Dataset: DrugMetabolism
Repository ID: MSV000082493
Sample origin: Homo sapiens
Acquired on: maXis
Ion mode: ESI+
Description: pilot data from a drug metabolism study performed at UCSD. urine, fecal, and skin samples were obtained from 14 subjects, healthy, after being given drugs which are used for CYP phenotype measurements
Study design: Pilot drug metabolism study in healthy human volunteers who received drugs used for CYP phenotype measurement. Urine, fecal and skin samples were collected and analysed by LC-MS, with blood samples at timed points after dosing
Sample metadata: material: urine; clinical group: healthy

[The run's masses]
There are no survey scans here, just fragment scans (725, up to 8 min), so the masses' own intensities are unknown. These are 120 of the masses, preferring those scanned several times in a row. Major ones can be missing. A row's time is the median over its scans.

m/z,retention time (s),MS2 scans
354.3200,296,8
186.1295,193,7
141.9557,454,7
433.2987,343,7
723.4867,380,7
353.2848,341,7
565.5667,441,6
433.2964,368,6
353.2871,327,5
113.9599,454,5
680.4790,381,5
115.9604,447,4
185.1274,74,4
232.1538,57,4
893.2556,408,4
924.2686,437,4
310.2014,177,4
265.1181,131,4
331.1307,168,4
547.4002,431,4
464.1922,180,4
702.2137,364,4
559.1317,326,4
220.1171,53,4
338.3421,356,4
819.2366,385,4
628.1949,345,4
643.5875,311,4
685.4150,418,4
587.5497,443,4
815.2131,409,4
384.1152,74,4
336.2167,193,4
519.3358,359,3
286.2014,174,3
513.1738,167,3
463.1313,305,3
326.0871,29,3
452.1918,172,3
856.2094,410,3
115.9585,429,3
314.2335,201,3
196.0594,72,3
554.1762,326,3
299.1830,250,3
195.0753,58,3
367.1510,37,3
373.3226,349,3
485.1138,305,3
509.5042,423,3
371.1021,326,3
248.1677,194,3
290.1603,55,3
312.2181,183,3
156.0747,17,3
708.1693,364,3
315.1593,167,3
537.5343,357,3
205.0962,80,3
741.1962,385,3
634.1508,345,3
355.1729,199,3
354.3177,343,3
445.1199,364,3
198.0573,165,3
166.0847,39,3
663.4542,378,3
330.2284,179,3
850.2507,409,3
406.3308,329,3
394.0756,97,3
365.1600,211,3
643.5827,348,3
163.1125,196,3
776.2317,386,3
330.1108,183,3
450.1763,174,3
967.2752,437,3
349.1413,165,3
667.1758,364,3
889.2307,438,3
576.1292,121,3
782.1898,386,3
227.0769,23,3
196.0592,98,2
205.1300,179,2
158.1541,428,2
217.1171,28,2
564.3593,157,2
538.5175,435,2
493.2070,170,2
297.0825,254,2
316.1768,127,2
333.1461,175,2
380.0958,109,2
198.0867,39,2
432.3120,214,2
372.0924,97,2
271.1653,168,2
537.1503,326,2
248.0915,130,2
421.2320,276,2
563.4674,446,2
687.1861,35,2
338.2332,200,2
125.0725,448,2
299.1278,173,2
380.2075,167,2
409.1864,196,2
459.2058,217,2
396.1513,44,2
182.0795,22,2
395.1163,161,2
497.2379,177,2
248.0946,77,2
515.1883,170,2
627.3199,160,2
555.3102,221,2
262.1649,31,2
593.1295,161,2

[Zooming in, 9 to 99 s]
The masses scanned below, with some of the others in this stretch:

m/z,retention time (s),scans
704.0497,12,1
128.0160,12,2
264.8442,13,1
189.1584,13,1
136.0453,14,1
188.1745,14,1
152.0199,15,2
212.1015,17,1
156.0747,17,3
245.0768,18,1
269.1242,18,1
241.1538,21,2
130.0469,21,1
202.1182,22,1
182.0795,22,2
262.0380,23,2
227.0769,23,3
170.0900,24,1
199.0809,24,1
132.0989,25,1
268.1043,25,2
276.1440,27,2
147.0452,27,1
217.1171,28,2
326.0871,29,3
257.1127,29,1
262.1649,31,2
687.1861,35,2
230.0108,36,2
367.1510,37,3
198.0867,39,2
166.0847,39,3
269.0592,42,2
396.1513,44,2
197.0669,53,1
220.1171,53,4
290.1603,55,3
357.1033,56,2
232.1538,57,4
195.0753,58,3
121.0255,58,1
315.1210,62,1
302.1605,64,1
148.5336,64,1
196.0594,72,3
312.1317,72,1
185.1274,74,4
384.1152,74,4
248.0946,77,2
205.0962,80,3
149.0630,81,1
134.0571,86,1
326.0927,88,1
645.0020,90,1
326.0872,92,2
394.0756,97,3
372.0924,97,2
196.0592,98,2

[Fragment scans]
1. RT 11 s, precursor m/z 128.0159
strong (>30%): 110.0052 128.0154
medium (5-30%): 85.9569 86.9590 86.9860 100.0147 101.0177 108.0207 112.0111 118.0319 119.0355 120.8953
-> Composition C5H6NOS+; not identified further.

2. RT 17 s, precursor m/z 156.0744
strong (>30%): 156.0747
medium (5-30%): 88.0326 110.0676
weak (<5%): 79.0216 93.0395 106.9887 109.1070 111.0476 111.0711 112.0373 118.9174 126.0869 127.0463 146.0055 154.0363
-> Tentative composition C4H11N3NaO2+. Another ion of the same compound would help confirm this.
Peaks:
110.0676 = C3H9N3Na+ loss of CH2O2
112.0373 = C3H7NNaO2+ loss of CH4N2
127.0463 = C3H8N2NaO2+ loss of CH3N
156.0747 = precursor

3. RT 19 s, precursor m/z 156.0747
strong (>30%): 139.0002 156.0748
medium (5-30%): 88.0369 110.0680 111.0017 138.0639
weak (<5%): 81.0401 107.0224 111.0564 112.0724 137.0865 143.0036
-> Tentative composition C4H11N3NaO2+. Another ion of the same compound would help confirm this.

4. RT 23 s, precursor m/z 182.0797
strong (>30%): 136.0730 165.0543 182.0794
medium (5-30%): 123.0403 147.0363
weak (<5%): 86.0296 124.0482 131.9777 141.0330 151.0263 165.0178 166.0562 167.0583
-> Composition C9H12NO3+; not identified further. This scan alone may not settle the call.
Peaks:
165.0543 = C9H9O3+ loss of NH3
182.0794 = precursor

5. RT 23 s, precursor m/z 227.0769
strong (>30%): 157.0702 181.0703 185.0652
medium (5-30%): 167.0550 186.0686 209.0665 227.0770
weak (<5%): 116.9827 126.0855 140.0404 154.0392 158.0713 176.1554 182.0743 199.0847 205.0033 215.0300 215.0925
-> [M+H]+ of C8H10N4O4, probably 5-Acetylamino-6-formylamino-3-methyluracil, CC(=O)Nc1c(NC=O)[nH]c(=O)n(C)c1=O.
Chance of each structure for C8H10N4O4 [M+H]+:
5-Acetylamino-6-formylamino-3-methyluracil, CC(=O)Nc1c(NC=O)[nH]c(=O)n(C)c1=O 0.79
not listed 0.21
Peaks:
157.0702 = C5H9N4O2+ loss of C3H2O2
167.0550 = C6H7N4O2+ loss of C2H4O2
181.0703 = C7H9N4O2+ loss of CH2O2
185.0652 = C6H9N4O3+ loss of C2H2O
209.0665 = C8H9N4O3+ loss of H2O
227.0770 = precursor

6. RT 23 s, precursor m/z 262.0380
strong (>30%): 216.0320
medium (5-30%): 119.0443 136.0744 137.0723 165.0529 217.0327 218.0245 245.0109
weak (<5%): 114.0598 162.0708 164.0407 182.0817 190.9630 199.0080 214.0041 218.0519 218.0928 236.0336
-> [M+H]+ of C9H11NO6S, probably tyrosine O-sulfate, NC(Cc1ccc(OS(=O)(=O)O)cc1)C(=O)O. Class: Carboxylic acids and derivatives.
Chance of each structure for C9H11NO6S [M+H]+:
tyrosine O-sulfate, NC(Cc1ccc(OS(=O)(=O)O)cc1)C(=O)O 0.71
not listed 0.29
Peaks:
136.0744 = C8H10NO+ tyrosine immonium
165.0529 = C9H9O3+ loss of H3NO3S
182.0817 = C9H12NO3+ from *Oc1ccc(CC(N)C(=O)O)cc1
190.9630 = C5H3O6S+ loss of C4H9N
216.0320 = C8H10NO4S+ loss of CH2O2
245.0109 = C9H9O6S+ loss of NH3

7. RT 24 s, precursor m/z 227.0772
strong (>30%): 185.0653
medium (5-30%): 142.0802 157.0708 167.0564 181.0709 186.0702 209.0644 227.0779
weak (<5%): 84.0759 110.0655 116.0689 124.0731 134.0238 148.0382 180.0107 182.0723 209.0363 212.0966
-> [M+H]+ of C8H10N4O4, probably 5-Acetylamino-6-formylamino-3-methyluracil, CC(=O)Nc1c(NC=O)[nH]c(=O)n(C)c1=O.
Chance of each structure for C8H10N4O4 [M+H]+:
5-Acetylamino-6-formylamino-3-methyluracil, CC(=O)Nc1c(NC=O)[nH]c(=O)n(C)c1=O 0.79
not listed 0.21
Peaks:
157.0708 = C5H9N4O2+ loss of C3H2O2
167.0564 = C6H7N4O2+ loss of C2H4O2
181.0709 = C7H9N4O2+ loss of CH2O2
185.0653 = C6H9N4O3+ loss of C2H2O
209.0644 = C8H9N4O3+ loss of H2O
227.0779 = precursor

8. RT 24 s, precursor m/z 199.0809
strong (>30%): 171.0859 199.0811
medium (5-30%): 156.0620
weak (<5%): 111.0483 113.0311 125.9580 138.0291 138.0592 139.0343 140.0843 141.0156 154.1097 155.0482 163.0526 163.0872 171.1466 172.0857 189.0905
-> Ion C7H11N4O3+, likely [M+H]+ of C7H10N4O3; structure open.
Peaks:
171.0859 = C6H11N4O2+ loss of CO
199.0811 = precursor

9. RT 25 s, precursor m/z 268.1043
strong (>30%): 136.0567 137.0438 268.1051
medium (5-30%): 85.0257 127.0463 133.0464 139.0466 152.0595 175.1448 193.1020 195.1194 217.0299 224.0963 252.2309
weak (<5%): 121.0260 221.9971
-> Composition C10H14N5O4+; not identified further.

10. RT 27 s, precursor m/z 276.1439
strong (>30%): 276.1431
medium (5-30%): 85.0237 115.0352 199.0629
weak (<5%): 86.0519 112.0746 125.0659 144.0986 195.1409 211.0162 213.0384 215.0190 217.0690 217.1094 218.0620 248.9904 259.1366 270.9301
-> Ion C12H22NO6+, likely [M+H]+ of C12H21NO6; structure open.

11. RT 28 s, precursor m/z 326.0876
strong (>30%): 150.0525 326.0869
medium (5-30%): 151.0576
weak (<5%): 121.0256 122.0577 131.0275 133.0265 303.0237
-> Composition C14H16NO8+; not identified further.

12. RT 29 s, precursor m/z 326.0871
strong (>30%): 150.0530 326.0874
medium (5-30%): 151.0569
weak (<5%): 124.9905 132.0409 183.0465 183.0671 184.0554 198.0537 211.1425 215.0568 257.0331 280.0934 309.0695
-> Ion C14H16NO8+, likely [M+H]+ of C14H15NO8; structure open. Class: Organooxygen compounds.
Peaks:
150.0530 = C8H8NO2+ loss of C6H8O6
326.0874 = precursor

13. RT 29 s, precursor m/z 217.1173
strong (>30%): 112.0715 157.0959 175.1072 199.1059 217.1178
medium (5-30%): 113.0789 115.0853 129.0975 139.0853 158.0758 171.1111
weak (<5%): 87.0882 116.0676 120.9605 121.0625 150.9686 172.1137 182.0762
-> [M+H]+ of C9H16N2O4, probably 2,5-Bis(acetylamino)pentanoic acid, CC(=O)NCCCC(NC(C)=O)C(=O)O.
Chance of each structure for C9H16N2O4 [M+H]+:
2,5-Bis(acetylamino)pentanoic acid, CC(=O)NCCCC(NC(C)=O)C(=O)O 0.86
not listed 0.14
Peaks:
115.0853 = C5H11N2O+ loss of C4H6O3
139.0853 = C7H11N2O+ loss of C2H6O3
157.0959 = C7H13N2O2+ loss of C2H4O2
171.1111 = C8H15N2O2+ loss of CH2O2
175.1072 = C7H15N2O3+ loss of C2H2O
199.1059 = C9H15N2O3+ loss of H2O
217.1178 = precursor

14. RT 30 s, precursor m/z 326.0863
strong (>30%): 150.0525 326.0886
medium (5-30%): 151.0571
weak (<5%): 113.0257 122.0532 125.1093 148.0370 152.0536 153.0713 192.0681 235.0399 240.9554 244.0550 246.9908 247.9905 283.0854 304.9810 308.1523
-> Composition C14H16NO8+; not identified further. This scan alone may not settle the call.

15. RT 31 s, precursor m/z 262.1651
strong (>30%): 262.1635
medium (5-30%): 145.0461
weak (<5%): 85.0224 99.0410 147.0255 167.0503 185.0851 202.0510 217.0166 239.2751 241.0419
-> Tentative composition C12H24NO5+. This scan alone may not settle the call.

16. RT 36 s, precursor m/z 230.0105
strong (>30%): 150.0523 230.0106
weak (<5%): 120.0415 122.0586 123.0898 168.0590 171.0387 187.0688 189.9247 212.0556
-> Tentative composition C8H8NO5S+. This scan alone may not settle the call. Much of the strong signal is not assigned to this ion.

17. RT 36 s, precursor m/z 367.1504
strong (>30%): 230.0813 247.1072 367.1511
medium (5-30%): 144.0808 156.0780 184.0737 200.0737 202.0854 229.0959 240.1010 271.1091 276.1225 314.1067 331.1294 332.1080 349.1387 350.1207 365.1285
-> Tentative: Tryptophan 2-C-mannoside (C17H22N2O7, [M+H]+), NC(Cc1c(C2OC(CO)C(O)C(O)C2O)[nH]c2ccccc12)C(=O)O, or a close isomer.
Peaks:
144.0808 = C10H10N+
229.0959 = C13H13N2O2+ loss of C4H10O5
230.0813 = C13H12NO3+ loss of C4H11NO4
247.1072 = C13H15N2O3+ loss of C4H8O4
331.1294 = C17H19N2O5+ loss of 2 H2O
332.1080 = C17H18NO6+ loss of H2O + NH3
349.1387 = C17H21N2O6+ loss of H2O
350.1207 = C17H20NO7+ loss of NH3
367.1511 = precursor

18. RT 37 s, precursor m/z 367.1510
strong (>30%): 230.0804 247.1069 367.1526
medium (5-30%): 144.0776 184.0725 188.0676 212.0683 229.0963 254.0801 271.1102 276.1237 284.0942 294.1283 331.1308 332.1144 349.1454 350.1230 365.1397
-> [M+H]+ of C17H22N2O7; best candidate, uncertain: Tryptophan 2-C-mannoside, NC(Cc1c(C2OC(CO)C(O)C(O)C2O)[nH]c2ccccc12)C(=O)O. Class: Indoles and derivatives.
Chance of each structure for C17H22N2O7 [M+H]+:
Tryptophan 2-C-mannoside, NC(Cc1c(C2OC(CO)C(O)C(O)C2O)[nH]c2ccccc12)C(=O)O 0.55
1-beta-D-Glucopyranosyl-L-tryptophan, NC(Cc1cn(C2OC(CO)C(O)C(O)C2O)c2ccccc12)C(=O)O 0.05
O=C(O)C1Cc2c([nH]c3ccccc23)C(C(O)C(O)C(O)C(O)CO)N1 0.05
not listed 0.35
Peaks:
229.0963 = C13H13N2O2+ loss of C4H10O5
230.0804 = C13H12NO3+ loss of C4H11NO4
247.1069 = C13H15N2O3+ loss of C4H8O4
254.0801 = C15H12NO3+
276.1237 = C15H18NO4+ loss of C2H5NO3
331.1308 = C17H19N2O5+ loss of 2 H2O
332.1144 = C17H18NO6+ loss of H2O + NH3
350.1230 = C17H20NO7+ loss of NH3
367.1526 = precursor

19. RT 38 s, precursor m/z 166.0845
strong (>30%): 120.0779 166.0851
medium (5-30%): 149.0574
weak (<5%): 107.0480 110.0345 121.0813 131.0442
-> Formula candidates: C7H13NNaO2+ 0.12. Mass differences fit CH2O2 to 120.0779.

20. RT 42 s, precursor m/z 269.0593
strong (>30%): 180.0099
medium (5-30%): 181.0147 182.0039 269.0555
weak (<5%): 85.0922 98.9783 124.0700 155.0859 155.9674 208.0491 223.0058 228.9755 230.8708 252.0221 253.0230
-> Composition C11H13N2O4S+; not identified further.
Peaks:
180.0099 = C8H6NO2S+ loss of C3H7NO2
269.0555 = precursor

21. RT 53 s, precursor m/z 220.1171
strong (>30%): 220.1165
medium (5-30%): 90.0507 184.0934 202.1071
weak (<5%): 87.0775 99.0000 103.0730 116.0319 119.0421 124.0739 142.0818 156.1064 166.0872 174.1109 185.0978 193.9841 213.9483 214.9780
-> C9H17NO5, seen as [M+H]+. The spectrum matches pantothenic acid, CC(C)(CO)C(O)C(=O)NCCC(=O)O (MSI level 2).
Peaks:
124.0739 = C7H10NO+
166.0872 = C9H12NO2+ loss of 3 H2O
174.1109 = C8H16NO3+ loss of CH2O2
202.1071 = C9H16NO4+ loss of H2O
220.1165 = precursor

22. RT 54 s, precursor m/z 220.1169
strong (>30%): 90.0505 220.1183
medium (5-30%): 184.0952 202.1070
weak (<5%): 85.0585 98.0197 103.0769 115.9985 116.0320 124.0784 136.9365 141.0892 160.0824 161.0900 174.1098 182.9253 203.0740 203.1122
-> [M+H]+, C9H17NO5, CC(C)(CO)C(O)C(=O)NCCC(=O)O, pantothenic acid [level 2].
Peaks:
174.1098 = C8H16NO3+ loss of CH2O2
184.0952 = C9H14NO3+ loss of 2 H2O
202.1070 = C9H16NO4+ loss of H2O
220.1183 = precursor

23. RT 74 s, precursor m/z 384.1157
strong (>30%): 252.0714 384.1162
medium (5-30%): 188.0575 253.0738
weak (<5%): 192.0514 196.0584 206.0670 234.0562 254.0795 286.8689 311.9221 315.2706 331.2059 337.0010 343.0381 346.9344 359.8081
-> [M+H]+ of C14H17N5O8, probably S-N6-succinyladenosine, O=C(O)CC(Nc1ncnc2c1ncn2C1OC(CO)C(O)C1O)C(=O)O.
Chance of each structure for C14H17N5O8 [M+H]+:
S-N6-succinyladenosine, O=C(O)CC(Nc1ncnc2c1ncn2C1OC(CO)C(O)C1O)C(=O)O 0.82
not listed 0.18
Peaks:
252.0714 = C9H10N5O4+ from *n1cnc2c(NC(CC(=O)O)C(=O)O)ncnc21
384.1162 = precursor

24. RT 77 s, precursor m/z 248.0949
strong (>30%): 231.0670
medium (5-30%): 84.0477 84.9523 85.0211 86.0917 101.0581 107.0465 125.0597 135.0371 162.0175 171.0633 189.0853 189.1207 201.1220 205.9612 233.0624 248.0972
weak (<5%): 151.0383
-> Tentative composition C10H18NO4S+. This scan alone may not settle the call.
Peaks:
101.0581 = C5H9O2+ loss of C5H9NO2S
125.0597 = C7H9O2+ loss of C3H9NO2S
151.0383 = C8H7O3+
171.0633 = C8H11O4+ loss of C2H7NS
231.0670 = C10H15O4S+ loss of NH3

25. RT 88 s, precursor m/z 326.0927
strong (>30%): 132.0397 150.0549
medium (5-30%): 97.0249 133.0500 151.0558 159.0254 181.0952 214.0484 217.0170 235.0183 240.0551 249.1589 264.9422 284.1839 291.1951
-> Unknown.

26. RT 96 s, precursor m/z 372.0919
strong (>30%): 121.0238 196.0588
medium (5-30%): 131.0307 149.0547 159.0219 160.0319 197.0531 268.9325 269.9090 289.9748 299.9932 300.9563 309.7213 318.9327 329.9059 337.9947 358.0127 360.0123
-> Composition C15H18NO10+; not identified further. This scan alone may not settle the call. Much of the strong signal is not assigned to this ion.

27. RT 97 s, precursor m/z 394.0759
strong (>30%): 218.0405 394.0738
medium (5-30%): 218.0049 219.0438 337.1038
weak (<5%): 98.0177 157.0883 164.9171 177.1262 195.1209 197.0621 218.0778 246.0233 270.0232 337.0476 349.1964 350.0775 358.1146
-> Ion C15H17NNaO10+, likely [M+Na]+ of C15H17NO10; structure open. This scan alone may not settle the call.
Chance of each structure for C15H17NO10 [M+Na]+:
O=C(O)CNC(=O)c1ccccc1OC1OC(C(=O)O)C(O)C(O)C1O 0.18
salicyluric beta-glucuronide, O=C(CNC(=O)c1ccccc1O)OC1OC(C(=O)O)C(O)C(O)C1O 0.03
not listed 0.79
Peaks:
218.0049 = C8H5NNaO5+ loss of C7H12O5
218.0405 = C9H9NNaO4+ loss of C6H8O6
218.0778 = C10H13NNaO3+ loss of C5H4O7
394.0738 = precursor

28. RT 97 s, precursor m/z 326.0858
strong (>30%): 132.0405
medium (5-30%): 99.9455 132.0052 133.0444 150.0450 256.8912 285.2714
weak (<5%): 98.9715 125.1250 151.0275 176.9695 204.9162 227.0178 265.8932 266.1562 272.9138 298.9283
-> Tentative composition C14H16NO8+. This scan alone may not settle the call.
Peaks:
227.0178 = C9H7O7+ loss of C5H9NO

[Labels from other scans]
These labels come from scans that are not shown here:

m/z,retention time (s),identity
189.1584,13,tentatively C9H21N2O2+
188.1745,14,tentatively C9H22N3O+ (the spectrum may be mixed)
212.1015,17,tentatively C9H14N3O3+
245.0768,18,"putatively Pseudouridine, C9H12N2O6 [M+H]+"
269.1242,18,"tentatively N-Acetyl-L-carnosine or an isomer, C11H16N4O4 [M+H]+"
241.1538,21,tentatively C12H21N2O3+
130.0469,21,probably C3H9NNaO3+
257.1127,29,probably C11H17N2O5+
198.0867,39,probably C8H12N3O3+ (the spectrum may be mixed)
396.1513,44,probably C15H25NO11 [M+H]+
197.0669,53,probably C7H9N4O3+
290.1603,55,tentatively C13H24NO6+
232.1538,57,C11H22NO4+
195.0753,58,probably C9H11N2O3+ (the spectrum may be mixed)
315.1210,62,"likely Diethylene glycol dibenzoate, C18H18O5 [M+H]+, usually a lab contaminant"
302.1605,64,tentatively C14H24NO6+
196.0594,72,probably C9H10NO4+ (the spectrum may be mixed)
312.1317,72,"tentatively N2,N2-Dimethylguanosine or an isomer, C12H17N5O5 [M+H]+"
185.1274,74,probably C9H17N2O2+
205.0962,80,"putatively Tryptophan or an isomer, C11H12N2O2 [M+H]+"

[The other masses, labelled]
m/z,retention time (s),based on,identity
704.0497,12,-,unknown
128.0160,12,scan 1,probably C5H6NOS+
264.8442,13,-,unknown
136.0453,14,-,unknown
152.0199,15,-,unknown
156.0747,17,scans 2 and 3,tentatively C4H11N3NaO2+
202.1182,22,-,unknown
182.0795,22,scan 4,probably C9H12NO3+
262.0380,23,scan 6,"likely tyrosine O-sulfate, C9H11NO6S [M+H]+"
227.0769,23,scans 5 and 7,"likely 5-Acetylamino-6-formylamino-3-methyluracil, C8H10N4O4 [M+H]+"
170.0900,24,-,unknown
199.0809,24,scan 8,probably C7H10N4O3 [M+H]+
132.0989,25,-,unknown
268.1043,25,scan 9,probably C10H14N5O4+
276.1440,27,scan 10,probably C12H21NO6 [M+H]+
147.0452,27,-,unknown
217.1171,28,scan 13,"likely 2,5-Bis(acetylamino)pentanoic acid, C9H16N2O4 [M+H]+"
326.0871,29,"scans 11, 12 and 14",probably C14H15NO8 [M+H]+
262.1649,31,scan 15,tentatively C12H24NO5+
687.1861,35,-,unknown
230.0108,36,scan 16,tentatively C8H8NO5S+ (the spectrum may be mixed)
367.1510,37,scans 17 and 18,"tentatively Tryptophan 2-C-mannoside or an isomer, C17H22N2O7 [M+H]+"
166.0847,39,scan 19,unknown
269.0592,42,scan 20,C11H13N2O4S+
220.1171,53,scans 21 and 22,"putatively pantothenic acid, C9H17NO5 [M+H]+"
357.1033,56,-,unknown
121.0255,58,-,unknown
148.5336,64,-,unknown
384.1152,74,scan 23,"likely S-N6-succinyladenosine, C14H17N5O8 [M+H]+"
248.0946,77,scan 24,tentatively C10H18NO4S+
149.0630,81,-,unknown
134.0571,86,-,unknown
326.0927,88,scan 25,unknown
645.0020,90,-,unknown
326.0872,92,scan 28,tentatively C14H16NO8+
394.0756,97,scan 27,probably C15H17NO10 [M+Na]+
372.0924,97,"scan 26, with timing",probably [M+H]+ of the molecule that gives 394.0756 (C15H17NO10)
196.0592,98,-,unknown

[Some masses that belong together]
- At 97 s, 2 masses probably come from one molecule, C15H17NO10: 394.0756 [M+Na]+ and 372.0924 [M+H]+.